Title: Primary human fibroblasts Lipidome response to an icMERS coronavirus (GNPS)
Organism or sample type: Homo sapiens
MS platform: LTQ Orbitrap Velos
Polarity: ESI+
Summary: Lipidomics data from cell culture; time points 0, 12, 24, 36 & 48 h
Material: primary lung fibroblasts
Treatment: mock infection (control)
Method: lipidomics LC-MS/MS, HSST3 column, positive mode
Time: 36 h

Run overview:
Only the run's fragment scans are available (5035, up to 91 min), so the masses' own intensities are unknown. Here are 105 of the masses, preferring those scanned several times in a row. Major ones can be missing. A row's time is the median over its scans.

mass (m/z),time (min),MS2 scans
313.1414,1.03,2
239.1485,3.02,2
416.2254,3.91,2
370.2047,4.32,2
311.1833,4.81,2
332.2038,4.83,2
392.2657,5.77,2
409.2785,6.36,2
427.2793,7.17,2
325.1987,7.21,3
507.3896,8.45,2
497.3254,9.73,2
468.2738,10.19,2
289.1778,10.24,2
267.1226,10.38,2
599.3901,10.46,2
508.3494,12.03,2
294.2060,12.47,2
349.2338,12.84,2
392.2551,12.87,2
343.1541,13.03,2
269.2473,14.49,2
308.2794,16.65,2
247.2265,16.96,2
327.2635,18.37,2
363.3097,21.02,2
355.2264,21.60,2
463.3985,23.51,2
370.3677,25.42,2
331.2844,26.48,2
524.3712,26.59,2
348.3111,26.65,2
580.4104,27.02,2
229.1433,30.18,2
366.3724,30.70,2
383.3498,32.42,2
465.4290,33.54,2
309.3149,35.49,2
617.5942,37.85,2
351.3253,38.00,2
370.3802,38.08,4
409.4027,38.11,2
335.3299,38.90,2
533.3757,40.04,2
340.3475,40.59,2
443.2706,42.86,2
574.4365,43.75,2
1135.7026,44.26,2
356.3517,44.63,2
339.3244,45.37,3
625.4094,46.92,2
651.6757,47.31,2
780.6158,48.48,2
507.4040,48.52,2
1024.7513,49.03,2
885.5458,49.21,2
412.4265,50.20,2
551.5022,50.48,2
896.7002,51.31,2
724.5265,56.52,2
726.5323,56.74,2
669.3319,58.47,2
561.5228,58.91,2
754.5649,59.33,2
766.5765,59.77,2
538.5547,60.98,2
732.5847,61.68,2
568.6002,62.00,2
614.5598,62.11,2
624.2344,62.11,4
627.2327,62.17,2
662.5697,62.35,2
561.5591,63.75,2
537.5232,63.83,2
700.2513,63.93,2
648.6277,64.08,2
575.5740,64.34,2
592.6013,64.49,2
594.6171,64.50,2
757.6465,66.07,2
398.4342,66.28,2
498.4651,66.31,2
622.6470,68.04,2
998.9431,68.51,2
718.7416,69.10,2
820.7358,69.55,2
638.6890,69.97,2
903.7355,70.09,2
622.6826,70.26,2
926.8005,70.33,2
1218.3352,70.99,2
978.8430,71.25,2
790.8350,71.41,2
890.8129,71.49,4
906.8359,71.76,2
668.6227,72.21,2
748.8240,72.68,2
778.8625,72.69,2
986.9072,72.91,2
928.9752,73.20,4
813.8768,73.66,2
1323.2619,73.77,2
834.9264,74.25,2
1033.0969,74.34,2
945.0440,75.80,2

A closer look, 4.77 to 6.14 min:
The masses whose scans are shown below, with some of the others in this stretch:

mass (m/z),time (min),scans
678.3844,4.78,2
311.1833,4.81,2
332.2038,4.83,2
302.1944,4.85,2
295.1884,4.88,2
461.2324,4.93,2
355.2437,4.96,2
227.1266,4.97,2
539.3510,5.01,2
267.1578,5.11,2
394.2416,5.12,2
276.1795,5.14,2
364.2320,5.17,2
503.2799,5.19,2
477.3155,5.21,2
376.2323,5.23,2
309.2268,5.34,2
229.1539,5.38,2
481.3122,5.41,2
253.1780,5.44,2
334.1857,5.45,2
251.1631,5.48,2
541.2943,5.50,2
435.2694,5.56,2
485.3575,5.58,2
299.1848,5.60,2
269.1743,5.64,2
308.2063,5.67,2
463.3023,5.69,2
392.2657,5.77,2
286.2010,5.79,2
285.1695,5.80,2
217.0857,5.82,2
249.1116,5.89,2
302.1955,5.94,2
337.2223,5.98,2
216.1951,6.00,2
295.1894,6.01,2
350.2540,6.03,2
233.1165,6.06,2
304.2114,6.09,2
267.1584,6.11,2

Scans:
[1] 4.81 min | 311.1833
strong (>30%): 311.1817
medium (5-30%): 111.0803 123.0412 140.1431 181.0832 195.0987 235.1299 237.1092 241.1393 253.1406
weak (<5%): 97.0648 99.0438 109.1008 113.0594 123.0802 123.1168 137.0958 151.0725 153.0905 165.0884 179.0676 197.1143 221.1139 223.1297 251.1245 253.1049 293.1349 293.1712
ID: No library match. No formula scored well. Small ions: 140.1431 C9H18N+, 123.1168 C9H15+, 109.1008 C8H13+.

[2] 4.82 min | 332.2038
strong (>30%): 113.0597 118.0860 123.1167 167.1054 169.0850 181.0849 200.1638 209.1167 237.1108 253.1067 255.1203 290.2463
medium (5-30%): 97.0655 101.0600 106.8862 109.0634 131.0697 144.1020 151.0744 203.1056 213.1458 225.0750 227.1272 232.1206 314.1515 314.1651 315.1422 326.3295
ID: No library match. No formula scored well. Small ions: 123.1167 C9H15+, 118.0860 C5H12NO2+, 101.0600 C5H9O2+, 97.0655 C6H9O+.

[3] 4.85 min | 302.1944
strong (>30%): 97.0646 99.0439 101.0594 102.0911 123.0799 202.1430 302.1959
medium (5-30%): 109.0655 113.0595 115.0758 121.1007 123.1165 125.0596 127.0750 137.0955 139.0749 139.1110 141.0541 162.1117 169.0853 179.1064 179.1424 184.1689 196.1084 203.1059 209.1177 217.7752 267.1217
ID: Tentative composition C15H28NO5+. Estimated probability 0.76.
Annotated peaks: 97.0646 C6H9O+ | 99.0439 C5H7O2+ | 101.0594 C5H9O2+ | 102.0911 C5H12NO+ | 109.0655 C7H9O+ | 113.0595 C6H9O2+ | 115.0758 C6H11O2+ | 121.1007 C9H13+ | 123.0799 C8H11O+ | 123.1165 C9H15+ | 125.0596 C7H9O2+ | 127.0750 C7H11O2+ | 137.0955 C9H13O+ | 139.0749 C8H11O2+ | 139.1110 C9H15O+ | 141.0541 C7H9O3+ | 162.1117 C7H16NO3+ | 169.0853 C9H13O3+ | 179.1424 C12H19O+ | 184.1689 C11H22NO+ | 196.1084 C11H16O3+• | 202.1430 C10H20NO3+ | 203.1059 C13H15O2+ | 209.1177 C12H17O3+ | 302.1959 C15H28NO5+ (precursor)

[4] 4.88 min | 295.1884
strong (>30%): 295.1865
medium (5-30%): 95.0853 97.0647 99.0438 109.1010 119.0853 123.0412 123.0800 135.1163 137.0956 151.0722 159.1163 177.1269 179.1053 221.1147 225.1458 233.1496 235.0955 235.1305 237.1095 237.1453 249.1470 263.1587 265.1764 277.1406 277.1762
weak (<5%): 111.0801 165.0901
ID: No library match. No formula scored well. Mass differences fit C2H6O to 249.1470. Small ions: 159.1163 C12H15+, 135.1163 C10H15+, 119.0853 C9H11+, 109.1010 C8H13+, 95.0853 C7H11+.

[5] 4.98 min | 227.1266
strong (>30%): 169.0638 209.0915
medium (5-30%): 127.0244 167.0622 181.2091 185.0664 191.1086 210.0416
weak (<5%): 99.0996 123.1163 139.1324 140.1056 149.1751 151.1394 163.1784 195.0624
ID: Ion formula C12H19O4+; adduct and structure open. This scan alone may not settle the call. Much of the strong signal is not assigned to this ion.

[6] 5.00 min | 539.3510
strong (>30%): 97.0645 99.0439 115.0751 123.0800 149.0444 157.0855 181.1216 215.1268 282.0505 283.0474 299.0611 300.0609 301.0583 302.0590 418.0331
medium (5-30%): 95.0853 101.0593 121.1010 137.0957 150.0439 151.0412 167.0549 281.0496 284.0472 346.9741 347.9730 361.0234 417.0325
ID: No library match. No formula scored well. Small ions: 121.1010 C9H13+, 95.0853 C7H11+.

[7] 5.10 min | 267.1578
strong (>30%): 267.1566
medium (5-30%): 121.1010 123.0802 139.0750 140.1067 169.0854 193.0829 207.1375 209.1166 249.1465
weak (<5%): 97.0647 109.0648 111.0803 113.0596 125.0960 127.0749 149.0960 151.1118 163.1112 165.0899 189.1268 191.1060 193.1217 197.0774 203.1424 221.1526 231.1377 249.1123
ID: Ion C15H23O4+, likely [M+H]+ of C15H22O4; structure open. Estimated probability 0.87.
Annotated peaks: 97.0647 C6H9O+ | 109.0648 C7H9O+ | 111.0803 C7H11O+ | 113.0596 C6H9O2+ | 121.1010 C9H13+ | 123.0802 C8H11O+ | 125.0960 C8H13O+ | 127.0749 C7H11O2+ | 139.0750 C8H11O2+ | 149.0960 C10H13O+ | 151.1118 C10H15O+ | 163.1112 C11H15O+ | 165.0899 C10H13O2+ | 169.0854 C9H13O3+ | 189.1268 C13H17O+ | 191.1060 C12H15O2+ | 193.1217 C12H17O2+ | 203.1424 C14H19O+ | 207.1375 C13H19O2+ | 209.1166 C12H17O3+ | 221.1526 C14H21O2+ | 231.1377 C15H19O2+ | 249.1465 C15H21O3+ | 267.1566 C15H23O4+ (precursor)

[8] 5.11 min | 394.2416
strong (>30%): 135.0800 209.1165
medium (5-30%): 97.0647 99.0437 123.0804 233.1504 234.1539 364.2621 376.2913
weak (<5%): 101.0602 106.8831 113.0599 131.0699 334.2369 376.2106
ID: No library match. Formula candidates: C18H36NO8+, score 0.44.

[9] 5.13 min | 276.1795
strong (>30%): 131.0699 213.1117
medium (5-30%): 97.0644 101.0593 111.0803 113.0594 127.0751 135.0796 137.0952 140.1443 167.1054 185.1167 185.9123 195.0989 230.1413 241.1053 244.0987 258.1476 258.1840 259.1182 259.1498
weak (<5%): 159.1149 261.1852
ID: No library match. Formula candidates: C13H26NO5+, score 0.56. Under C13H26NO5+: assigned product ions: 213.1117 C11H17O4+, 185.1167 C10H17O3+, 167.1054 C10H15O2+, 137.0952 C9H13O+, 135.0796 C9H11O+, 131.0699 C6H11O3+, 127.0751 C7H11O2+, 113.0594 C6H9O2+, 111.0803 C7H11O+, 101.0593 C5H9O2+, 97.0644 C6H9O+. Mass differences fit C3H9NO2 to 185.1167.

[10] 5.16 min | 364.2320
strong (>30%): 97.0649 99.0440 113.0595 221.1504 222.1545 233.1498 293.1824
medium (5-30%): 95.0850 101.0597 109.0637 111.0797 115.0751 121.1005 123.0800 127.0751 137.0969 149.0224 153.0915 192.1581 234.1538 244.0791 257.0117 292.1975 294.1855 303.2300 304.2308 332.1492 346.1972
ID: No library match. No formula scored well. Small ions: 153.0915 C9H13O2+, 137.0969 C9H13O+, 121.1005 C9H13+, 95.0850 C7H11+.

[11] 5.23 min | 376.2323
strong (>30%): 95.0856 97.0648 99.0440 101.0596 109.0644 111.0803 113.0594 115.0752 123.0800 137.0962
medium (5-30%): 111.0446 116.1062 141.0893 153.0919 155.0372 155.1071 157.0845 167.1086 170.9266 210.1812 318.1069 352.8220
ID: Tentative composition C18H34NO7+. Estimated probability 0.70.
Annotated peaks: 95.0856 C7H11+ | 97.0648 C6H9O+ | 99.0440 C5H7O2+ | 101.0596 C5H9O2+ | 109.0644 C7H9O+ | 111.0446 C6H7O2+ | 111.0803 C7H11O+ | 113.0594 C6H9O2+ | 115.0752 C6H11O2+ | 116.1062 C6H14NO+ | 123.0800 C8H11O+ | 137.0962 C9H13O+ | 155.1071 C9H15O2+ | 157.0845 C8H13O3+

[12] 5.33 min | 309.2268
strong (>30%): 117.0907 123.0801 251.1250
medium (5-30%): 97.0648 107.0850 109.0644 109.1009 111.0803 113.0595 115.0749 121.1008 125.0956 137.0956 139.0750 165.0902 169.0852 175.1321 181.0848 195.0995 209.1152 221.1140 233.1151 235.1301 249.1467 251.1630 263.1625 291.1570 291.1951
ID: Tentatively PPG (5), CC(O)COC(C)COC(C)COC(C)COC(C)CO or a related isomer (C15H32O6, [M+H]+). Estimated probability 0.51.
Possible structures for C15H32O6 [M+H]+ (probability): 0.24 PPG (5), CC(O)COC(C)COC(C)COC(C)COC(C)CO | 0.08 1,2,3-Tris((1-ethoxy)ethoxy)propane, CCOC(C)OCC(COC(C)OCC)OC(C)OCC | 0.68 none of these
Annotated peaks: 97.0648 C6H9O+ | 107.0850 C8H11+ | 109.0644 C7H9O+ | 109.1009 C8H13+ | 111.0803 C7H11O+ | 113.0595 C6H9O2+ | 115.0749 C6H11O2+ | 117.0907 C6H13O2+ | 121.1008 C9H13+ | 123.0801 C8H11O+ | 125.0956 C8H13O+ | 137.0956 C9H13O+ | 139.0750 C8H11O2+ | 165.0902 C10H13O2+ | 169.0852 C9H13O3+ | 175.1321 C9H19O3+

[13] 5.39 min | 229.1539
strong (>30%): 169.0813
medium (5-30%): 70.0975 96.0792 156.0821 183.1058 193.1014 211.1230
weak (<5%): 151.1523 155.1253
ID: Ion formula C11H21N2O3+; adduct and structure open. This scan alone may not settle the call. Much of the strong signal is not assigned to this ion.

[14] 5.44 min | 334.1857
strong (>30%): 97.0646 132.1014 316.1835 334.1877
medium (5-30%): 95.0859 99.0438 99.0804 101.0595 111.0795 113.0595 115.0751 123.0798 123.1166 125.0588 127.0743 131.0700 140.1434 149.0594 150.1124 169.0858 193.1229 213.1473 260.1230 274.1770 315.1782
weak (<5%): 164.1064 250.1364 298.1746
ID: Tentative composition C15H28NO7+. The call may need more than this one scan. Estimated probability 0.82.
Annotated peaks: 95.0859 C7H11+ | 97.0646 C6H9O+ | 99.0438 C5H7O2+ | 99.0804 C6H11O+ | 101.0595 C5H9O2+ | 111.0795 C7H11O+ | 113.0595 C6H9O2+ | 115.0751 C6H11O2+ | 123.0798 C8H11O+ | 123.1166 C9H15+ | 125.0588 C7H9O2+ | 127.0743 C7H11O2+ | 131.0700 C6H11O3+ | 149.0594 C9H9O2+ | 150.1124 C6H16NO3+ | 164.1064 C10H14NO+ | 169.0858 C9H13O3+ | 193.1229 C12H17O2+ | 213.1473 C12H21O3+ | 334.1877 C15H28NO7+ (precursor)

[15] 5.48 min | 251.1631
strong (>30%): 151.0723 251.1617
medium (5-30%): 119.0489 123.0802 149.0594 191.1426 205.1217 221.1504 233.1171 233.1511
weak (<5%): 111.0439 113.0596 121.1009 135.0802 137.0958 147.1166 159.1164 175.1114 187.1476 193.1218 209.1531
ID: Tentative composition C15H23O3+.

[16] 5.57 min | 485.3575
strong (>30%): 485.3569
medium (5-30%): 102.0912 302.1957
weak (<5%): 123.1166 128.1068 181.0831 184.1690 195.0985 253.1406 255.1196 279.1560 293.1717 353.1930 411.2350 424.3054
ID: Ion C26H49N2O6+, likely [M+H]+ of C26H48N2O6; structure open. Estimated probability 0.95.
Possible structures for C26H48N2O6 [M+H]+ (probability): 0.49 CC1(C)CC(OC(=O)CCC(=O)OC2CC(C)(C)N(CCO)C(C)(C)C2)CC(C)(C)N1CCO | 0.08 CCON1C(C)(C)CC(OC(=O)CCC(=O)OC2CC(C)(C)N(OCC)C(C)(C)C2)CC1(C)C | 0.43 none of these
Annotated peaks: 102.0912 C5H12NO+ | 123.1166 C9H15+ | 128.1068 C7H14NO+ | 184.1690 C11H22NO+ | 302.1957 C15H28NO5+ | 424.3054 C24H42NO5+ | 485.3569 C26H49N2O6+ (precursor)

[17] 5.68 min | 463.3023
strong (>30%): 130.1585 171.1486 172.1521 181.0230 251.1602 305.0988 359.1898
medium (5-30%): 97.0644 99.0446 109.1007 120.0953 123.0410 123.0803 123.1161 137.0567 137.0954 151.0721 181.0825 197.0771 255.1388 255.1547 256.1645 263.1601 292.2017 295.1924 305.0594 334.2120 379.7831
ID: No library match. No formula scored well. Small ions: 130.1585 C8H20N+, 123.1161 C9H15+, 109.1007 C8H13+, 99.0446 C5H7O2+.

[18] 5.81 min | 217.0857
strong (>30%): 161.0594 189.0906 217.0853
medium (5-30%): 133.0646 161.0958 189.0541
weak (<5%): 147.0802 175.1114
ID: Ion formula C13H13O3+; adduct and structure open. Estimated probability 1.00.
Annotated peaks: 133.0646 C9H9O+ | 161.0594 C10H9O2+ | 161.0958 C11H13O+ | 189.0541 C11H9O3+ | 189.0906 C12H13O2+ | 217.0853 C13H13O3+ (precursor)

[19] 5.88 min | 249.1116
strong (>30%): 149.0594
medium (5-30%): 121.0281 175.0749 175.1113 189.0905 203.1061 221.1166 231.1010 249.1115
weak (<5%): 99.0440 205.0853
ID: Ion formula C14H17O4+; adduct and structure open. Estimated probability 1.00.
Annotated peaks: 121.0281 C7H5O2+ | 149.0594 C9H9O2+ | 175.0749 C11H11O2+ | 175.1113 C12H15O+ | 189.0905 C12H13O2+ | 203.1061 C13H15O2+ | 205.0853 C12H13O3+ | 221.1166 C13H17O3+ | 231.1010 C14H15O3+ | 249.1115 C14H17O4+ (precursor)

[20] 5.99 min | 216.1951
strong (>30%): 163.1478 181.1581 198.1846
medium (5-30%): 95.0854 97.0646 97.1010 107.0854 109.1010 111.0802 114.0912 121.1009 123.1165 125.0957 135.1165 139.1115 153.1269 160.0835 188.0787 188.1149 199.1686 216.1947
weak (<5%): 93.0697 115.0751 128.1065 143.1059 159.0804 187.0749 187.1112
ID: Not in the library, but it fragments like 3-hydroxylauric acid (CCCCCCCCCC(O)CC(=O)O) offset by -0.9840 = +HN -O. Formula C12H25NO2, [M+H]+. The scaffold is a hypothesis.
Annotated peaks: 93.0697 C7H9+ | 95.0854 C7H11+ | 97.0646 C6H9O+ | 97.1010 C7H13+ | 107.0854 C8H11+ | 109.1010 C8H13+ | 111.0802 C7H11O+ | 114.0912 C6H12NO+ | 115.0751 C6H11O2+ | 121.1009 C9H13+ | 123.1165 C9H15+ | 128.1065 C7H14NO+ | 135.1165 C10H15+ | 139.1115 C9H15O+ | 143.1059 C8H15O2+ | 163.1478 C12H19+ | 181.1581 C12H21O+ | 198.1846 C12H24NO+ | 199.1686 C12H23O2+ | 216.1947 C12H26NO2+ (precursor)

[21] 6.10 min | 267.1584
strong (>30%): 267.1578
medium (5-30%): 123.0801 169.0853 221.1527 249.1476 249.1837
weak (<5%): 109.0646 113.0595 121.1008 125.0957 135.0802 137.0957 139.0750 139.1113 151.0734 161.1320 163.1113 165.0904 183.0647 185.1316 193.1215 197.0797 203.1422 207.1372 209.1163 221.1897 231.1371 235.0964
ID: Ion formula C15H23O4+; adduct and structure open. Estimated probability 1.00.
Annotated peaks: 109.0646 C7H9O+ | 113.0595 C6H9O2+ | 121.1008 C9H13+ | 123.0801 C8H11O+ | 125.0957 C8H13O+ | 135.0802 C9H11O+ | 137.0957 C9H13O+ | 139.0750 C8H11O2+ | 139.1113 C9H15O+ | 161.1320 C12H17+ | 163.1113 C11H15O+ | 165.0904 C10H13O2+ | 169.0853 C9H13O3+ | 183.0647 C9H11O4+ | 185.1316 C14H17+ | 193.1215 C12H17O2+ | 197.0797 C10H13O4+ | 203.1422 C14H19O+ | 207.1372 C13H19O2+ | 209.1163 C12H17O3+ | 221.1527 C14H21O2+ | 231.1371 C15H19O2+ | 249.1476 C15H21O3+ | 267.1578 C15H23O4+ (precursor)

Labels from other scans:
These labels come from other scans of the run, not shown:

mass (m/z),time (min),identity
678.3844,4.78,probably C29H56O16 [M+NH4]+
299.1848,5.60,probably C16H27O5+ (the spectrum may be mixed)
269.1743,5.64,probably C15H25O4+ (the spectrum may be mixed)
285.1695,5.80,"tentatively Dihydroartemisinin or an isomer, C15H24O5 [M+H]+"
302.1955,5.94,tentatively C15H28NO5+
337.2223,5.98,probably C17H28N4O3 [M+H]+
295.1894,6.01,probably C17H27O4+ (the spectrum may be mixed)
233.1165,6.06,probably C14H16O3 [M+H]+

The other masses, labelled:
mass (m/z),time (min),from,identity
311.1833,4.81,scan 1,unknown
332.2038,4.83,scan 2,unknown
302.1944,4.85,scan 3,tentatively C15H28NO5+
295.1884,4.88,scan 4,unknown
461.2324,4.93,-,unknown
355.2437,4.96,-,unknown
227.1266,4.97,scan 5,probably C12H19O4+ (the spectrum may be mixed)
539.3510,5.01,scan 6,unknown
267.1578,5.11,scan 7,probably C15H22O4 [M+H]+
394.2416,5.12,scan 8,unknown
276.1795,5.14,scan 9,unknown
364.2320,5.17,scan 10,unknown
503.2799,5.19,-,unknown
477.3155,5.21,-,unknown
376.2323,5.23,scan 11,tentatively C18H34NO7+
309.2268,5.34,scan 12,"tentatively PPG (5) or an isomer, C15H32O6 [M+H]+, usually a lab contaminant"
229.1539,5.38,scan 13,probably C11H21N2O3+ (the spectrum may be mixed)
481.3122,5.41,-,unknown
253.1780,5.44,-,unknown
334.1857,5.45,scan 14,tentatively C15H28NO7+
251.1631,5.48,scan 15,tentatively C15H23O3+
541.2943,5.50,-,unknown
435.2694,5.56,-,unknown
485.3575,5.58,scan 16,probably C26H48N2O6 [M+H]+
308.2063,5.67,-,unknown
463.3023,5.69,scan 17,unknown
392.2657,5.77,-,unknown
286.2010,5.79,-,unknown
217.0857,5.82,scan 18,C13H13O3+
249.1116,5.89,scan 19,C14H17O4+
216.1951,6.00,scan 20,probably C12H25NO2 [M+H]+
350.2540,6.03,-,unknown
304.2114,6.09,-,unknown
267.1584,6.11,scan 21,C15H23O4+